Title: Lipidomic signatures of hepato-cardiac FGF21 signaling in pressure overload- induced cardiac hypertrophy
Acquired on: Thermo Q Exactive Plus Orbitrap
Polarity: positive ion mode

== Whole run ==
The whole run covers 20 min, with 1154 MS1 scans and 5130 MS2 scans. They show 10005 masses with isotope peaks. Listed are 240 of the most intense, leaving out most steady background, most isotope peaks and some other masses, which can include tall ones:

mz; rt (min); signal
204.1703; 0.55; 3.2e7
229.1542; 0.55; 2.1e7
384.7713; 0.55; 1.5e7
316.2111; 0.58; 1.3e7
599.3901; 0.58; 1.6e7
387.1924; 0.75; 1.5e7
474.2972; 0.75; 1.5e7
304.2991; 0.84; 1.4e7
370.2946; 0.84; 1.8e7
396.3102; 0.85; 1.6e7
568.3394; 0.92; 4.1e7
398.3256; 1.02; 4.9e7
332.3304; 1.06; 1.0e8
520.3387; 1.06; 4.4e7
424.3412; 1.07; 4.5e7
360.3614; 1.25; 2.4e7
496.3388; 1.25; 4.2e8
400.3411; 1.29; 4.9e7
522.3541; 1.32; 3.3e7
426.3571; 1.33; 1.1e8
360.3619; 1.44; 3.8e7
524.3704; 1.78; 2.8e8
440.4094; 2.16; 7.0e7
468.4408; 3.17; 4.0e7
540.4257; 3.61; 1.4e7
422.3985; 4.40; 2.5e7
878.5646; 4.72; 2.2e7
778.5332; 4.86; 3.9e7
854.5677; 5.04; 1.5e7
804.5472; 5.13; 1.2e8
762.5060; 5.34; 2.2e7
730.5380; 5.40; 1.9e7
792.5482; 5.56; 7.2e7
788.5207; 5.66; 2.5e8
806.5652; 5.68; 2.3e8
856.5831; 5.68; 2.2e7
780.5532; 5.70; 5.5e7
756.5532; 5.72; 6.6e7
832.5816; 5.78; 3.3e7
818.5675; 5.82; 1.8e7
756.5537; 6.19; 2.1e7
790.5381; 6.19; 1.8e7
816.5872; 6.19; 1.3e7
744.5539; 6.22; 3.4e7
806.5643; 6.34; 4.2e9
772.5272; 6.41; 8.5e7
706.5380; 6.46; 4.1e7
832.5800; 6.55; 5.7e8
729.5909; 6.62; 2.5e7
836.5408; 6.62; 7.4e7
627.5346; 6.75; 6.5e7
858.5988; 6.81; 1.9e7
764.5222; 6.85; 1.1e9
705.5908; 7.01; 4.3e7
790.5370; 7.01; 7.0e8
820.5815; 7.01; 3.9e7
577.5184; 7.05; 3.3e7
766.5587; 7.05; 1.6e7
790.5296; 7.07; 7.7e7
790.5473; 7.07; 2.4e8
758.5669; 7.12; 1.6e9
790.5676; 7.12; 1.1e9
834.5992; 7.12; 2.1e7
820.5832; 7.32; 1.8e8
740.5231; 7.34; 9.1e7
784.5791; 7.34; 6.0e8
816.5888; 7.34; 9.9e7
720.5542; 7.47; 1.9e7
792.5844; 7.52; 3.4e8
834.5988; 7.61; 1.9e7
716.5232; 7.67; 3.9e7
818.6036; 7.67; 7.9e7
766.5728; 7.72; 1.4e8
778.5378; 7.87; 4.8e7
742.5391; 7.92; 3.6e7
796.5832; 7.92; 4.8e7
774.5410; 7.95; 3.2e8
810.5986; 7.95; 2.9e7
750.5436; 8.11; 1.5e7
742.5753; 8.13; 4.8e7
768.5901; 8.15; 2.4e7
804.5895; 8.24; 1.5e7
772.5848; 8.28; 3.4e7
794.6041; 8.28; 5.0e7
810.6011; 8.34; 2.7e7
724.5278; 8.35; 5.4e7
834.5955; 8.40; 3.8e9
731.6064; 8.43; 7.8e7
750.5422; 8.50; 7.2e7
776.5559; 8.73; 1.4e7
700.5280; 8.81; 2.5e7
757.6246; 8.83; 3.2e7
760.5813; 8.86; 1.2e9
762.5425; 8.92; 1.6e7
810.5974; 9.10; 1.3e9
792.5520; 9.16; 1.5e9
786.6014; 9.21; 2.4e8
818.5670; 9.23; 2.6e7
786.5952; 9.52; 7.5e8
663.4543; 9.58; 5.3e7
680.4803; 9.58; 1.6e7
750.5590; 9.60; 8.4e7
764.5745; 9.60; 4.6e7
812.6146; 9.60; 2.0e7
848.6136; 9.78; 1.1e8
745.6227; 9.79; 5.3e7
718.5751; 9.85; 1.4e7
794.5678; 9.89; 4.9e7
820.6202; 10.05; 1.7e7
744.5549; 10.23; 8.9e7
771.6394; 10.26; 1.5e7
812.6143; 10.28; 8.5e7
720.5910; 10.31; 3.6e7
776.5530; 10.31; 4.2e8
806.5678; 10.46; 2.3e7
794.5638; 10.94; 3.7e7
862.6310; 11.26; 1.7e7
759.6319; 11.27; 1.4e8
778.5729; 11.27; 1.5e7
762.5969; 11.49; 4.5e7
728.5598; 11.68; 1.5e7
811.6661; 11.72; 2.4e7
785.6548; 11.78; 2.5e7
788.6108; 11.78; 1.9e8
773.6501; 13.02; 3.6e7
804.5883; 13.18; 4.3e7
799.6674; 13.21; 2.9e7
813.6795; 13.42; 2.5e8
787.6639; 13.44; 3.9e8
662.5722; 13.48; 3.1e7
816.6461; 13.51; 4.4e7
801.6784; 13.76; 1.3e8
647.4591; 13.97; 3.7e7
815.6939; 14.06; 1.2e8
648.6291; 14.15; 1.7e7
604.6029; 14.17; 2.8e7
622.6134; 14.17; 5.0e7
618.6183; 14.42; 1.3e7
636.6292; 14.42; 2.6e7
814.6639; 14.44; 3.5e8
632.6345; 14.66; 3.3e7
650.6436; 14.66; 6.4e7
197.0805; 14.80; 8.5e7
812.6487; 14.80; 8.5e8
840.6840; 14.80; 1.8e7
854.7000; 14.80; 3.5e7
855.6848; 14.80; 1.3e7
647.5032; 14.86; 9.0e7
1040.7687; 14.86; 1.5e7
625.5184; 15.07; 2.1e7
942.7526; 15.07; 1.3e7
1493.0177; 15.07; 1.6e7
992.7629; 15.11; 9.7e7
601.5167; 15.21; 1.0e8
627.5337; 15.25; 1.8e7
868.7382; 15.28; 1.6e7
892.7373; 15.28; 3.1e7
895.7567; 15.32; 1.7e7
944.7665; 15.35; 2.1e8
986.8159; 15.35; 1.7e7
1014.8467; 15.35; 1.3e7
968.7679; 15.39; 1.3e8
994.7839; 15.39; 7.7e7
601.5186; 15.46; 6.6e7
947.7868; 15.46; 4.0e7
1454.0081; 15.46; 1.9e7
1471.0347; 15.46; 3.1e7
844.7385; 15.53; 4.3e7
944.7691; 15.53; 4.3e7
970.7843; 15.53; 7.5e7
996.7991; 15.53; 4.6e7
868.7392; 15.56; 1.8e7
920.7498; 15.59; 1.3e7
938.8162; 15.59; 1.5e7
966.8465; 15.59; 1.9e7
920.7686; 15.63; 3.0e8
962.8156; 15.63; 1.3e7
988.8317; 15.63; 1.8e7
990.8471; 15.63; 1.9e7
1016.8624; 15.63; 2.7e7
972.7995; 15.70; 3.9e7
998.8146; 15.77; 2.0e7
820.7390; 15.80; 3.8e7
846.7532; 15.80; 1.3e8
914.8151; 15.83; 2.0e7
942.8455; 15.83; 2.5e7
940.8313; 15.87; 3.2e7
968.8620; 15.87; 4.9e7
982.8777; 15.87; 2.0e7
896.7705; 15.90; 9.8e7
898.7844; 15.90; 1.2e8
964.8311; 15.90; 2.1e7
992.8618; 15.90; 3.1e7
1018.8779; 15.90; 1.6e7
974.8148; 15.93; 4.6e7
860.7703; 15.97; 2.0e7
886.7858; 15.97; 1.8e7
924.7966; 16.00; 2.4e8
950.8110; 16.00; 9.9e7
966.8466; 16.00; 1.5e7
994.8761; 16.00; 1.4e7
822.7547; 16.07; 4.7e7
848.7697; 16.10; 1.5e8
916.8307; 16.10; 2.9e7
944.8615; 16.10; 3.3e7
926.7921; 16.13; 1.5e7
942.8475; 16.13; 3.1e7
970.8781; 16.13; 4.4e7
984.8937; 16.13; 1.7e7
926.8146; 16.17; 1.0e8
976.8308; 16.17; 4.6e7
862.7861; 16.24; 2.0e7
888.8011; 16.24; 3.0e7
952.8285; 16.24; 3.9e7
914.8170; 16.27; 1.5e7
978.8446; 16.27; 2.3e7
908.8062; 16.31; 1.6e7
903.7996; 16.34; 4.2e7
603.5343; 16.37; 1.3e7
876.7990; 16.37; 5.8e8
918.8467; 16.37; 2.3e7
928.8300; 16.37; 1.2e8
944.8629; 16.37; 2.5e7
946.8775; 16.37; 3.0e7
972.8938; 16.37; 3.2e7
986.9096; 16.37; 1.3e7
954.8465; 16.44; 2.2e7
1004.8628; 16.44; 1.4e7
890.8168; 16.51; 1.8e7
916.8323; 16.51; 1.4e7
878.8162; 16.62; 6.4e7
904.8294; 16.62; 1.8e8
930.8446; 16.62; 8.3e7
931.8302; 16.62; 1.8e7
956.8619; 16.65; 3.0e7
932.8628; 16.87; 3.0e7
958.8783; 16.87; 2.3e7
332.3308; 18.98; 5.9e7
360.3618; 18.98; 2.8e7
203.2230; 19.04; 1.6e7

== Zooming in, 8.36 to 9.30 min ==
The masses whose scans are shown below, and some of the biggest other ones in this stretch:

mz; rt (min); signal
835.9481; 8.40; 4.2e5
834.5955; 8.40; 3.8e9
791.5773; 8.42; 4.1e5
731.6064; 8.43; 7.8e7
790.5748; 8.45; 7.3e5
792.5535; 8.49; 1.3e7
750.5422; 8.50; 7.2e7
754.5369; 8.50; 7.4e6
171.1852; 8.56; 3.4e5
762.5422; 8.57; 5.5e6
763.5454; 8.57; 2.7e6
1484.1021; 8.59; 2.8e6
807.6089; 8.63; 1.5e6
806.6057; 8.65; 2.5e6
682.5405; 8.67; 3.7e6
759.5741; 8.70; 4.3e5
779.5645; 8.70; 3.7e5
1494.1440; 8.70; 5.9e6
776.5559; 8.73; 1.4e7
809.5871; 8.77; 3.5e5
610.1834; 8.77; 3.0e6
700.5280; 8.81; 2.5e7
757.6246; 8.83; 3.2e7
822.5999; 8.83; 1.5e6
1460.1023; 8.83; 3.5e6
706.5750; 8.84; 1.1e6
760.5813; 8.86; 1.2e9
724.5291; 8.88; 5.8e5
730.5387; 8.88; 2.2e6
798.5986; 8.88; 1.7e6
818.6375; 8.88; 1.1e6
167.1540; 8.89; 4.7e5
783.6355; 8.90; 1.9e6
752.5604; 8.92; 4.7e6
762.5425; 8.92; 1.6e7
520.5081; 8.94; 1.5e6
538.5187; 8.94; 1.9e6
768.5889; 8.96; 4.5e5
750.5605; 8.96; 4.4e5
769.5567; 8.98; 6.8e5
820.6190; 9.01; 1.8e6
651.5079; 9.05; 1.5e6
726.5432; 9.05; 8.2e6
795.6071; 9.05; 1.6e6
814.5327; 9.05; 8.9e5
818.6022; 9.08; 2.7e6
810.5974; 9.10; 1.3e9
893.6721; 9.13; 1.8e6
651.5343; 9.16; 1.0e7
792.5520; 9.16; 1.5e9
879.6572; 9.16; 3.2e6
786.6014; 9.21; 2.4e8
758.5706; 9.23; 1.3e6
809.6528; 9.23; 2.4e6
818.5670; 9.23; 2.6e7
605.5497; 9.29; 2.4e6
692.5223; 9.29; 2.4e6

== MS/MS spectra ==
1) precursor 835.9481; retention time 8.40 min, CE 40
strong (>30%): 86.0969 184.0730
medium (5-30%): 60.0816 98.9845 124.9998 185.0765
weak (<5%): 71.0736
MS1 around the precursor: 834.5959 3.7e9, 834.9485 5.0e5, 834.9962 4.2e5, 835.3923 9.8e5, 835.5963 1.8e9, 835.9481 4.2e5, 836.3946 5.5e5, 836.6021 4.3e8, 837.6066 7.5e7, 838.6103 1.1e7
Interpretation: By mass alone: 86.0969 C5H12N+, 60.0816 C3H10N+. Formula: undetermined. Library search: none. The spectrum may be mixed.

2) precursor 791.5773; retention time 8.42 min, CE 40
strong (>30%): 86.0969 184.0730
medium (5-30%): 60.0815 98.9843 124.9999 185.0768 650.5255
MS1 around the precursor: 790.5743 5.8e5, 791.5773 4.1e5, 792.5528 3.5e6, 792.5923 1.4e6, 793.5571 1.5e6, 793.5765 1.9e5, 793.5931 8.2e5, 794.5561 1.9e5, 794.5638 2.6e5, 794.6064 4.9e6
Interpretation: Probably PC O-38:7, C46H80NO7P, as [M+H]+. The selected precursor is its M+1 isotope peak. Estimated probability 0.88.

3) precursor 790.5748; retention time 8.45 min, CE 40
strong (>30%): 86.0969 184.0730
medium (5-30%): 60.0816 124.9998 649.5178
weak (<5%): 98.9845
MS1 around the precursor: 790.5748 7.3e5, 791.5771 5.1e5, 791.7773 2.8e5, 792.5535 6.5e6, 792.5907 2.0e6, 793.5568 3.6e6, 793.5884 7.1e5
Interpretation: Ion formula probably C44H82NNaO7P+. This ion alone may not settle the call. Estimated probability 0.79.
Assigned peaks: m/z 86.0969 C5H12N+ | m/z 60.0816 C3H10N+

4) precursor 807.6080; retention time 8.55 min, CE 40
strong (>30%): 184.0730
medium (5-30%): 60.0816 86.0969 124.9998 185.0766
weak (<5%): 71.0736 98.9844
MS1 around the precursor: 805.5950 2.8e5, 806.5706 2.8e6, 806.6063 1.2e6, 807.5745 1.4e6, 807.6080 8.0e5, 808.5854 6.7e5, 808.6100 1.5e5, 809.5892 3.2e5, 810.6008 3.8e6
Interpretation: Ion formula probably C47H85NO7P+. The spectrum may be mixed.

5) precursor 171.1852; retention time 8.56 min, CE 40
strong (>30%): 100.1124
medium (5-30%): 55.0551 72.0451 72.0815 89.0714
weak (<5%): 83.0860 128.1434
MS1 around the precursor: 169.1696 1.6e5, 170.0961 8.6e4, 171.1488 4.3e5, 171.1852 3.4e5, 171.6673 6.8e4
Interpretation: Ion C10H23N2+, likely [M+H]+ of C10H22N2; structure open. Estimated probability 0.89. The spectrum may be mixed.
Assigned peaks: m/z 128.1434 C8H18N+ (C2H5N lost) | m/z 100.1124 C6H14N+ (C4H9N lost) | m/z 83.0860 C6H11+ (C4H12N2 lost) | m/z 72.0815 C4H10N+ (C6H13N lost) | m/z 55.0551 C4H7+ (C6H16N2 lost)

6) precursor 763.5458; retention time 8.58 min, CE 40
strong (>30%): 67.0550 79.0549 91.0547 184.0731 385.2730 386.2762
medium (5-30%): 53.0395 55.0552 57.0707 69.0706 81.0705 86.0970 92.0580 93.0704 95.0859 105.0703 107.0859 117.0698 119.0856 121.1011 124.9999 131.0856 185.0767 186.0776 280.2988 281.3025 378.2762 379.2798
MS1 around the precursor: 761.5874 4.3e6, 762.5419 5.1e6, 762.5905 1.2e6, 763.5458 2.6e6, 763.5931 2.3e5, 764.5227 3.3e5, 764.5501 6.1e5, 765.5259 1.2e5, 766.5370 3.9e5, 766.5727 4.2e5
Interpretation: Ion formula probably C44H77NO7P+. Estimated probability 0.86. Class: Glycerophospholipids. The selected precursor is its M+1 isotope peak.

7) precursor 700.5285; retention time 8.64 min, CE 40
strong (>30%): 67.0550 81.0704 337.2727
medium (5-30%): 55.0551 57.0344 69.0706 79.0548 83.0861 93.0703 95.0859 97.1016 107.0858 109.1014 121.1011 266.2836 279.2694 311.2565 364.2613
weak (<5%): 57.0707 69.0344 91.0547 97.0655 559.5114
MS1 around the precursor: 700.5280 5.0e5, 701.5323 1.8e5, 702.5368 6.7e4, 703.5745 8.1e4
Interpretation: Ion formula C39H75NO7P+; adduct and structure open. Estimated probability 1.00. Class: Glycerophospholipids.
Assigned peaks: m/z 559.5114 C37H67O3+ (C2H8NO4P lost) | m/z 364.2613 C18H39NO4P+ | m/z 279.2694 C19H35O+ | m/z 266.2836 C18H36N+ | m/z 121.1011 C9H13+ | m/z 109.1014 C8H13+ | m/z 107.0858 C8H11+ | m/z 97.1016 C7H13+ | m/z 97.0655 C6H9O+ | m/z 95.0859 C7H11+ | m/z 93.0703 C7H9+ | m/z 91.0547 C7H7+ | m/z 83.0861 C6H11+ | m/z 81.0704 C6H9+ | m/z 79.0548 C6H7+ | m/z 69.0706 C5H9+ | m/z 69.0344 C4H5O+ | m/z 67.0550 C5H7+ | m/z 57.0707 C4H9+ | m/z 57.0344 C3H5O+ | m/z 55.0551 C4H7+

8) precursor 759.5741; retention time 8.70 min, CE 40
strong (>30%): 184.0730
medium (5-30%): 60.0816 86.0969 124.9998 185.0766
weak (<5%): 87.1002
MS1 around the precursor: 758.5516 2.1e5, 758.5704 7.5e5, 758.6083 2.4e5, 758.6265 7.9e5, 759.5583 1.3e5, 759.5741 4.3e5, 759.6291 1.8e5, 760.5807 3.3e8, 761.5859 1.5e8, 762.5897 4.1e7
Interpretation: Probably PC 34:2, C42H80NO8P, as [M+H]+. The selected precursor is its M+1 isotope peak. Estimated probability 0.87.

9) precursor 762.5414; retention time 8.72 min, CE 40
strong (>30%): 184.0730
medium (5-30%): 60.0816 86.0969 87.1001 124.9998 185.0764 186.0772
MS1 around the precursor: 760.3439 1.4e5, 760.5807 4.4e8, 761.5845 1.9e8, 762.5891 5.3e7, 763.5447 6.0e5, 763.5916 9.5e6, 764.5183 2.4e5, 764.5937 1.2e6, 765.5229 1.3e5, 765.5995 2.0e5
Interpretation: A weak lead: PC O-36:7, C44H76NO7P, [M+H]+. Estimated probability 0.62. The spectrum may be mixed.
Assigned peaks: m/z 184.0730 C5H15NO4P+ | m/z 124.9998 C2H6O4P+ | m/z 86.0969 C5H12N+ | m/z 60.0816 C3H10N+

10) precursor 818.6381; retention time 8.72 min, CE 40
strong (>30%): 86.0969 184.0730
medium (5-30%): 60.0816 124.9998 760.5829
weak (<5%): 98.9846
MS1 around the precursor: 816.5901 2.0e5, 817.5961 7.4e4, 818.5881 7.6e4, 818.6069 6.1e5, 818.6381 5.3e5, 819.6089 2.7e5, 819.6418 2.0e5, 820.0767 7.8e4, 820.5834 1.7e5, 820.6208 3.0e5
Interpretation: By mass alone: 86.0969 C5H12N+, 60.0816 C3H10N+. Formula: undetermined. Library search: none. The spectrum may be mixed.

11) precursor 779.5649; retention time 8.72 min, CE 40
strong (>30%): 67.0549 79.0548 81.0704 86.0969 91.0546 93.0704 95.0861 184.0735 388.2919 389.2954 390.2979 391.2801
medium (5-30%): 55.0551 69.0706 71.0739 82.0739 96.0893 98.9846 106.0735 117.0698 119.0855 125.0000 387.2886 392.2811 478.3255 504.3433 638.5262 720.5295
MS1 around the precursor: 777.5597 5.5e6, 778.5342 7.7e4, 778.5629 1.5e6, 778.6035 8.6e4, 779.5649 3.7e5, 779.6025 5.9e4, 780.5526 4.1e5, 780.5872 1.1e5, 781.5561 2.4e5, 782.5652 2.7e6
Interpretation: Ion formula probably C44H80N2O7P+. This ion alone may not settle the call. Estimated probability 0.79.
Assigned peaks: m/z 392.2811 C23H38NO4+ | m/z 184.0735 C5H15NO4P+ | m/z 125.0000 C2H6O4P+ | m/z 119.0855 C9H11+ | m/z 117.0698 C9H9+ | m/z 98.9846 H4O4P+ | m/z 95.0861 C7H11+ | m/z 93.0704 C7H9+ | m/z 91.0546 C7H7+ | m/z 86.0969 C5H12N+ | m/z 81.0704 C6H9+ | m/z 79.0548 C6H7+ | m/z 69.0706 C5H9+ | m/z 67.0549 C5H7+ | m/z 55.0551 C4H7+

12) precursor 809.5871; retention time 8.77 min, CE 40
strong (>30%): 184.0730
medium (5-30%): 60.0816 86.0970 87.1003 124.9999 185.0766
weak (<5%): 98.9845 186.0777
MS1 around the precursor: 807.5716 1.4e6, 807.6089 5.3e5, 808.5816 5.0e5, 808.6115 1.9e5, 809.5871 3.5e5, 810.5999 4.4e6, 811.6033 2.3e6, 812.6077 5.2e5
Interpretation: Ion formula probably C44H84NNaO8P+. The selected precursor is its M+1 isotope peak. Estimated probability 0.68.

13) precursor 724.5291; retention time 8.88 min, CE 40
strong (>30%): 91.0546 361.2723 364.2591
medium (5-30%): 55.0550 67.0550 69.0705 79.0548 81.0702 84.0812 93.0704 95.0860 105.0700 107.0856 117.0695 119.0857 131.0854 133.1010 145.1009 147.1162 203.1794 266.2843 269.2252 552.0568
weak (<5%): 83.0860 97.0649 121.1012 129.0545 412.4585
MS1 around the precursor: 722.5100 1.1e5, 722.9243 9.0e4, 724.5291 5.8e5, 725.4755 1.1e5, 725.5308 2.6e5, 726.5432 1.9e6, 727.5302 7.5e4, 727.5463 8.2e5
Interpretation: Ion formula C41H75NO7P+; adduct and structure open. Estimated probability 1.00. Class: Glycerophospholipids.
Assigned peaks: m/z 266.2843 C18H36N+ | m/z 203.1794 C15H23+ | m/z 145.1009 C11H13+ | m/z 133.1010 C10H13+ | m/z 131.0854 C10H11+ | m/z 129.0545 C6H9O3+ | m/z 121.1012 C9H13+ | m/z 119.0857 C9H11+ | m/z 117.0695 C9H9+ | m/z 107.0856 C8H11+ | m/z 105.0700 C8H9+ | m/z 97.0649 C6H9O+ | m/z 95.0860 C7H11+ | m/z 93.0704 C7H9+ | m/z 91.0546 C7H7+ | m/z 84.0812 C5H10N+ | m/z 83.0860 C6H11+ | m/z 81.0702 C6H9+ | m/z 79.0548 C6H7+ | m/z 69.0705 C5H9+ | m/z 67.0550 C5H7+ | m/z 55.0550 C4H7+

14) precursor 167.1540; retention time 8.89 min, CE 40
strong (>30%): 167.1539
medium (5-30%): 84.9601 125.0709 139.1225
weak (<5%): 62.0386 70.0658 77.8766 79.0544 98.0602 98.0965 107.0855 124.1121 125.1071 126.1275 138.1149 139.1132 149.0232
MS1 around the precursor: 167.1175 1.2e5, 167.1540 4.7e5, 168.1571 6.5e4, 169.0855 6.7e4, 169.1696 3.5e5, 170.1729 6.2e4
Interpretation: Ion formula C10H19N2+; adduct and structure open.

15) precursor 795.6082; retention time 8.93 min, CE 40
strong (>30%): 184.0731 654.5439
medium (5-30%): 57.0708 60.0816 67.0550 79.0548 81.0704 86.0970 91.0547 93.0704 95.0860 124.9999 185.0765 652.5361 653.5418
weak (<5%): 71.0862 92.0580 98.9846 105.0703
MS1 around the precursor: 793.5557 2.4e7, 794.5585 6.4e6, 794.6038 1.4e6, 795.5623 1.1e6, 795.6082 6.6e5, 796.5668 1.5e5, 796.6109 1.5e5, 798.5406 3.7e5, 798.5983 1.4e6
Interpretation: Probably PC O-38:5, C46H84NO7P, as [M+H]+. The selected precursor is its M+1 isotope peak. Estimated probability 0.88. The spectrum may be mixed.

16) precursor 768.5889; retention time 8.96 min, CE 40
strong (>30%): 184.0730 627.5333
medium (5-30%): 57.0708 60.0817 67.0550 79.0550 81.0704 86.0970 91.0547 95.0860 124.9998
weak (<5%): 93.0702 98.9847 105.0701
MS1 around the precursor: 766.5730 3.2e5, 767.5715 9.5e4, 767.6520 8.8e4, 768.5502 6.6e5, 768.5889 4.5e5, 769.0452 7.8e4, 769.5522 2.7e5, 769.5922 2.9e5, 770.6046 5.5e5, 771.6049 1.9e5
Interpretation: Ion formula probably C44H83NO7P+. Estimated probability 0.85. Class: Glycerophospholipids. The spectrum may be mixed.
Assigned peaks: m/z 627.5333 C41H71O4+ | m/z 184.0730 C5H15NO4P+ | m/z 124.9998 C2H6O4P+ | m/z 105.0701 C8H9+ | m/z 98.9847 H4O4P+ | m/z 95.0860 C7H11+ | m/z 93.0702 C7H9+ | m/z 91.0547 C7H7+ | m/z 86.0970 C5H12N+ | m/z 81.0704 C6H9+ | m/z 79.0550 C6H7+ | m/z 67.0550 C5H7+ | m/z 60.0817 C3H10N+ | m/z 57.0708 C4H9+

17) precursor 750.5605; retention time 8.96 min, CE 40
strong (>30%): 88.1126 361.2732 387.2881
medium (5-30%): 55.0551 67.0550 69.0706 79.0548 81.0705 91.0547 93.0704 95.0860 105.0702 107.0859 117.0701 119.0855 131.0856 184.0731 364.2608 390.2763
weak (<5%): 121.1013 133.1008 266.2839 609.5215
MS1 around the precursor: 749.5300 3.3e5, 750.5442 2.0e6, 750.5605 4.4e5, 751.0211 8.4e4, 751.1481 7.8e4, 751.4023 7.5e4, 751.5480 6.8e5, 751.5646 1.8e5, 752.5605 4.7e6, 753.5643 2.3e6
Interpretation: By mass alone: 131.0856 C10H11+, 119.0855 C9H11+, 117.0701 C9H9+, 107.0859 C8H11+, 105.0702 C8H9+, 95.0860 C7H11+, 93.0704 C7H9+, 91.0547 C7H7+, 88.1126 C5H14N+, 81.0705 C6H9+, 79.0548 C6H7+, 69.0706 C5H9+, 67.0550 C5H7+, 55.0551 C4H7+. Formula: undetermined. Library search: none. The spectrum may be mixed.

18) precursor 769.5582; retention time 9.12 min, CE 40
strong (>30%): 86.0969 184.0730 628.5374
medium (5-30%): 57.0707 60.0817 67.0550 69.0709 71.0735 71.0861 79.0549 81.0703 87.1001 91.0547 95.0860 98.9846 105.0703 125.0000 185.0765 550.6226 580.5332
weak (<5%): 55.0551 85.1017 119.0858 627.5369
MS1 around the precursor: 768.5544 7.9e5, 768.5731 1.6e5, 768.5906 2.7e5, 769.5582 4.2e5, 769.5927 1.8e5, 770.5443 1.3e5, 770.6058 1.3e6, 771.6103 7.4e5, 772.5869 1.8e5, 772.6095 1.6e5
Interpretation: By mass alone: 105.0703 C8H9+, 95.0860 C7H11+, 91.0547 C7H7+, 86.0969 C5H12N+, 81.0703 C6H9+, 79.0549 C6H7+, 71.0861 C5H11+, 69.0709 C5H9+, 67.0550 C5H7+, 60.0817 C3H10N+, 57.0707 C4H9+. Formula: undetermined. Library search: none.

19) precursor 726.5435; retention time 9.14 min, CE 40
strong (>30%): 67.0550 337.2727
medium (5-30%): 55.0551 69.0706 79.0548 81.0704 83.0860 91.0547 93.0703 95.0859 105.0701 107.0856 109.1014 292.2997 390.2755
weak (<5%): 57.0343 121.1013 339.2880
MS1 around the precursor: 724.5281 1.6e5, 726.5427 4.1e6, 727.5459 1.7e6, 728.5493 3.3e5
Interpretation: Ion formula C41H77NO7P+; adduct and structure open. Estimated probability 1.00. Class: Glycerophospholipids.
Assigned peaks: m/z 390.2755 C24H38O4+• | m/z 292.2997 C20H38N+ | m/z 121.1013 C9H13+ | m/z 109.1014 C8H13+ | m/z 107.0856 C8H11+ | m/z 105.0701 C8H9+ | m/z 95.0859 C7H11+ | m/z 93.0703 C7H9+ | m/z 91.0547 C7H7+ | m/z 83.0860 C6H11+ | m/z 81.0704 C6H9+ | m/z 79.0548 C6H7+ | m/z 69.0706 C5H9+ | m/z 67.0550 C5H7+ | m/z 57.0343 C3H5O+ | m/z 55.0551 C4H7+

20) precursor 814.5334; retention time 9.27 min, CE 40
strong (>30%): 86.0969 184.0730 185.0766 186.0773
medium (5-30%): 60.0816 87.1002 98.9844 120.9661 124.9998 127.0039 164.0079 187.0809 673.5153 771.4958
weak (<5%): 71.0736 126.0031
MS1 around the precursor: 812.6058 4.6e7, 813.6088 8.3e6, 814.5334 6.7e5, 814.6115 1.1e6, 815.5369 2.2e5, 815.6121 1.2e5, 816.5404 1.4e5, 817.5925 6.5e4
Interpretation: Ion formula probably C45H78NNaO8P+. Estimated probability 0.78. The spectrum may be mixed.
Assigned peaks: m/z 771.4958 C43H73NaO8P+ (C2H5N lost) | m/z 186.0773 C8H12NO4+ | m/z 164.0079 C2H8NNaO4P+ | m/z 86.0969 C5H12N+ | m/z 60.0816 C3H10N+

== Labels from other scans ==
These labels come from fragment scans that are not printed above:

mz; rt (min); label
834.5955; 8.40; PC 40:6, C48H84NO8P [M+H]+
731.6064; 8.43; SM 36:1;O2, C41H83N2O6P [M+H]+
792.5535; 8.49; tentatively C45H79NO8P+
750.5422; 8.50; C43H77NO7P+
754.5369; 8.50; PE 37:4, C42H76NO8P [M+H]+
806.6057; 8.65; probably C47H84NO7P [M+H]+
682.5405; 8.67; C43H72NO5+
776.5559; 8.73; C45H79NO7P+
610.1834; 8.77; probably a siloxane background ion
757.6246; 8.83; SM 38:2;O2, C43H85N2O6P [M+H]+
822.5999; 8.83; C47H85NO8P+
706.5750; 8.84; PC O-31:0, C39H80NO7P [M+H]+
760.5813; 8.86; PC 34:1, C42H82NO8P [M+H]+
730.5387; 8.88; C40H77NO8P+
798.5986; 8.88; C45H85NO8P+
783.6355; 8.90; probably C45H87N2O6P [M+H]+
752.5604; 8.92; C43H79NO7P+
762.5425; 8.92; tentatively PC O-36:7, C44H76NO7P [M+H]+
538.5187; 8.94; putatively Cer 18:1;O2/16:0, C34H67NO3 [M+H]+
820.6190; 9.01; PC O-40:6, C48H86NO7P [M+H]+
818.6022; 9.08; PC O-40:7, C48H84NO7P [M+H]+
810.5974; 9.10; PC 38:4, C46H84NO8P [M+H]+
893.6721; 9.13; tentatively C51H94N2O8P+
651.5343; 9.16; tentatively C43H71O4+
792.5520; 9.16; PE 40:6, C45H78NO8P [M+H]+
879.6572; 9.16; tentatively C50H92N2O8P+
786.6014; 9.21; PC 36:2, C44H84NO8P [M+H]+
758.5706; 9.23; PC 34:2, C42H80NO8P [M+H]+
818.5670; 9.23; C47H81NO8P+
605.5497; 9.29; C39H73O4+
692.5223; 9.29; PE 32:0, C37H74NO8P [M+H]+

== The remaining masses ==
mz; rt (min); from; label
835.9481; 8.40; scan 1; not assigned
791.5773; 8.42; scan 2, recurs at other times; perhaps an isotope peak of C46H81NO7P+ (perhaps background, or a peak's tail)
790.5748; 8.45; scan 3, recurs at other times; tentatively C44H82NNaO7P+ (perhaps background, or a peak's tail)
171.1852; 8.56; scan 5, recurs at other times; probably C10H22N2 [M+H]+ (the spectrum may be mixed) (perhaps background, or a peak's tail)
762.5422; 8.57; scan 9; tentatively PC O-36:7, C44H76NO7P [M+H]+ (the spectrum may be mixed)
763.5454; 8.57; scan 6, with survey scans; probably an isotope peak of 762.5422
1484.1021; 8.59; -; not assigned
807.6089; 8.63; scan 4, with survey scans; probably an isotope peak of 806.6057
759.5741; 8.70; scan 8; perhaps an isotope peak of C42H81NO8P+
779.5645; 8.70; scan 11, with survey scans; probably an isotope peak of 776.5559, and not the ion that its scan alone suggests
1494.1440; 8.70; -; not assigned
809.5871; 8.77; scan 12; perhaps an isotope peak of C44H84NNaO8P+
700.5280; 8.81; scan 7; C39H75NO7P+
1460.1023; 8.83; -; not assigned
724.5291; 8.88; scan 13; C41H75NO7P+
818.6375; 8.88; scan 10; not assigned
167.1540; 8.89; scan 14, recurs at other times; probably C10H19N2+ (perhaps background, or a peak's tail)
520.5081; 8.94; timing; probably [M+H-H2O]+ of the molecule that gives 538.5187 (putatively Cer 18:1;O2/16:0)
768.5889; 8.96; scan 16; tentatively C44H83NO7P+ (the spectrum may be mixed)
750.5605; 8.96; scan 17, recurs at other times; not assigned (perhaps background, or a peak's tail)
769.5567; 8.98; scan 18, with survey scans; probably an isotope peak of 768.5529
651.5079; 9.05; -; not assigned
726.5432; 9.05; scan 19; C41H77NO7P+
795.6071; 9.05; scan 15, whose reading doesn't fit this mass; not assigned
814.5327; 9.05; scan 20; tentatively C45H78NNaO8P+ (the spectrum may be mixed)
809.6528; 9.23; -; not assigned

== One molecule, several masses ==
- At 8.94 min, 2 masses probably come from one molecule, putatively Cer 18:1;O2/16:0 (C34H67NO3): 538.5187 [M+H]+ and 520.5081 [M+H-H2O]+.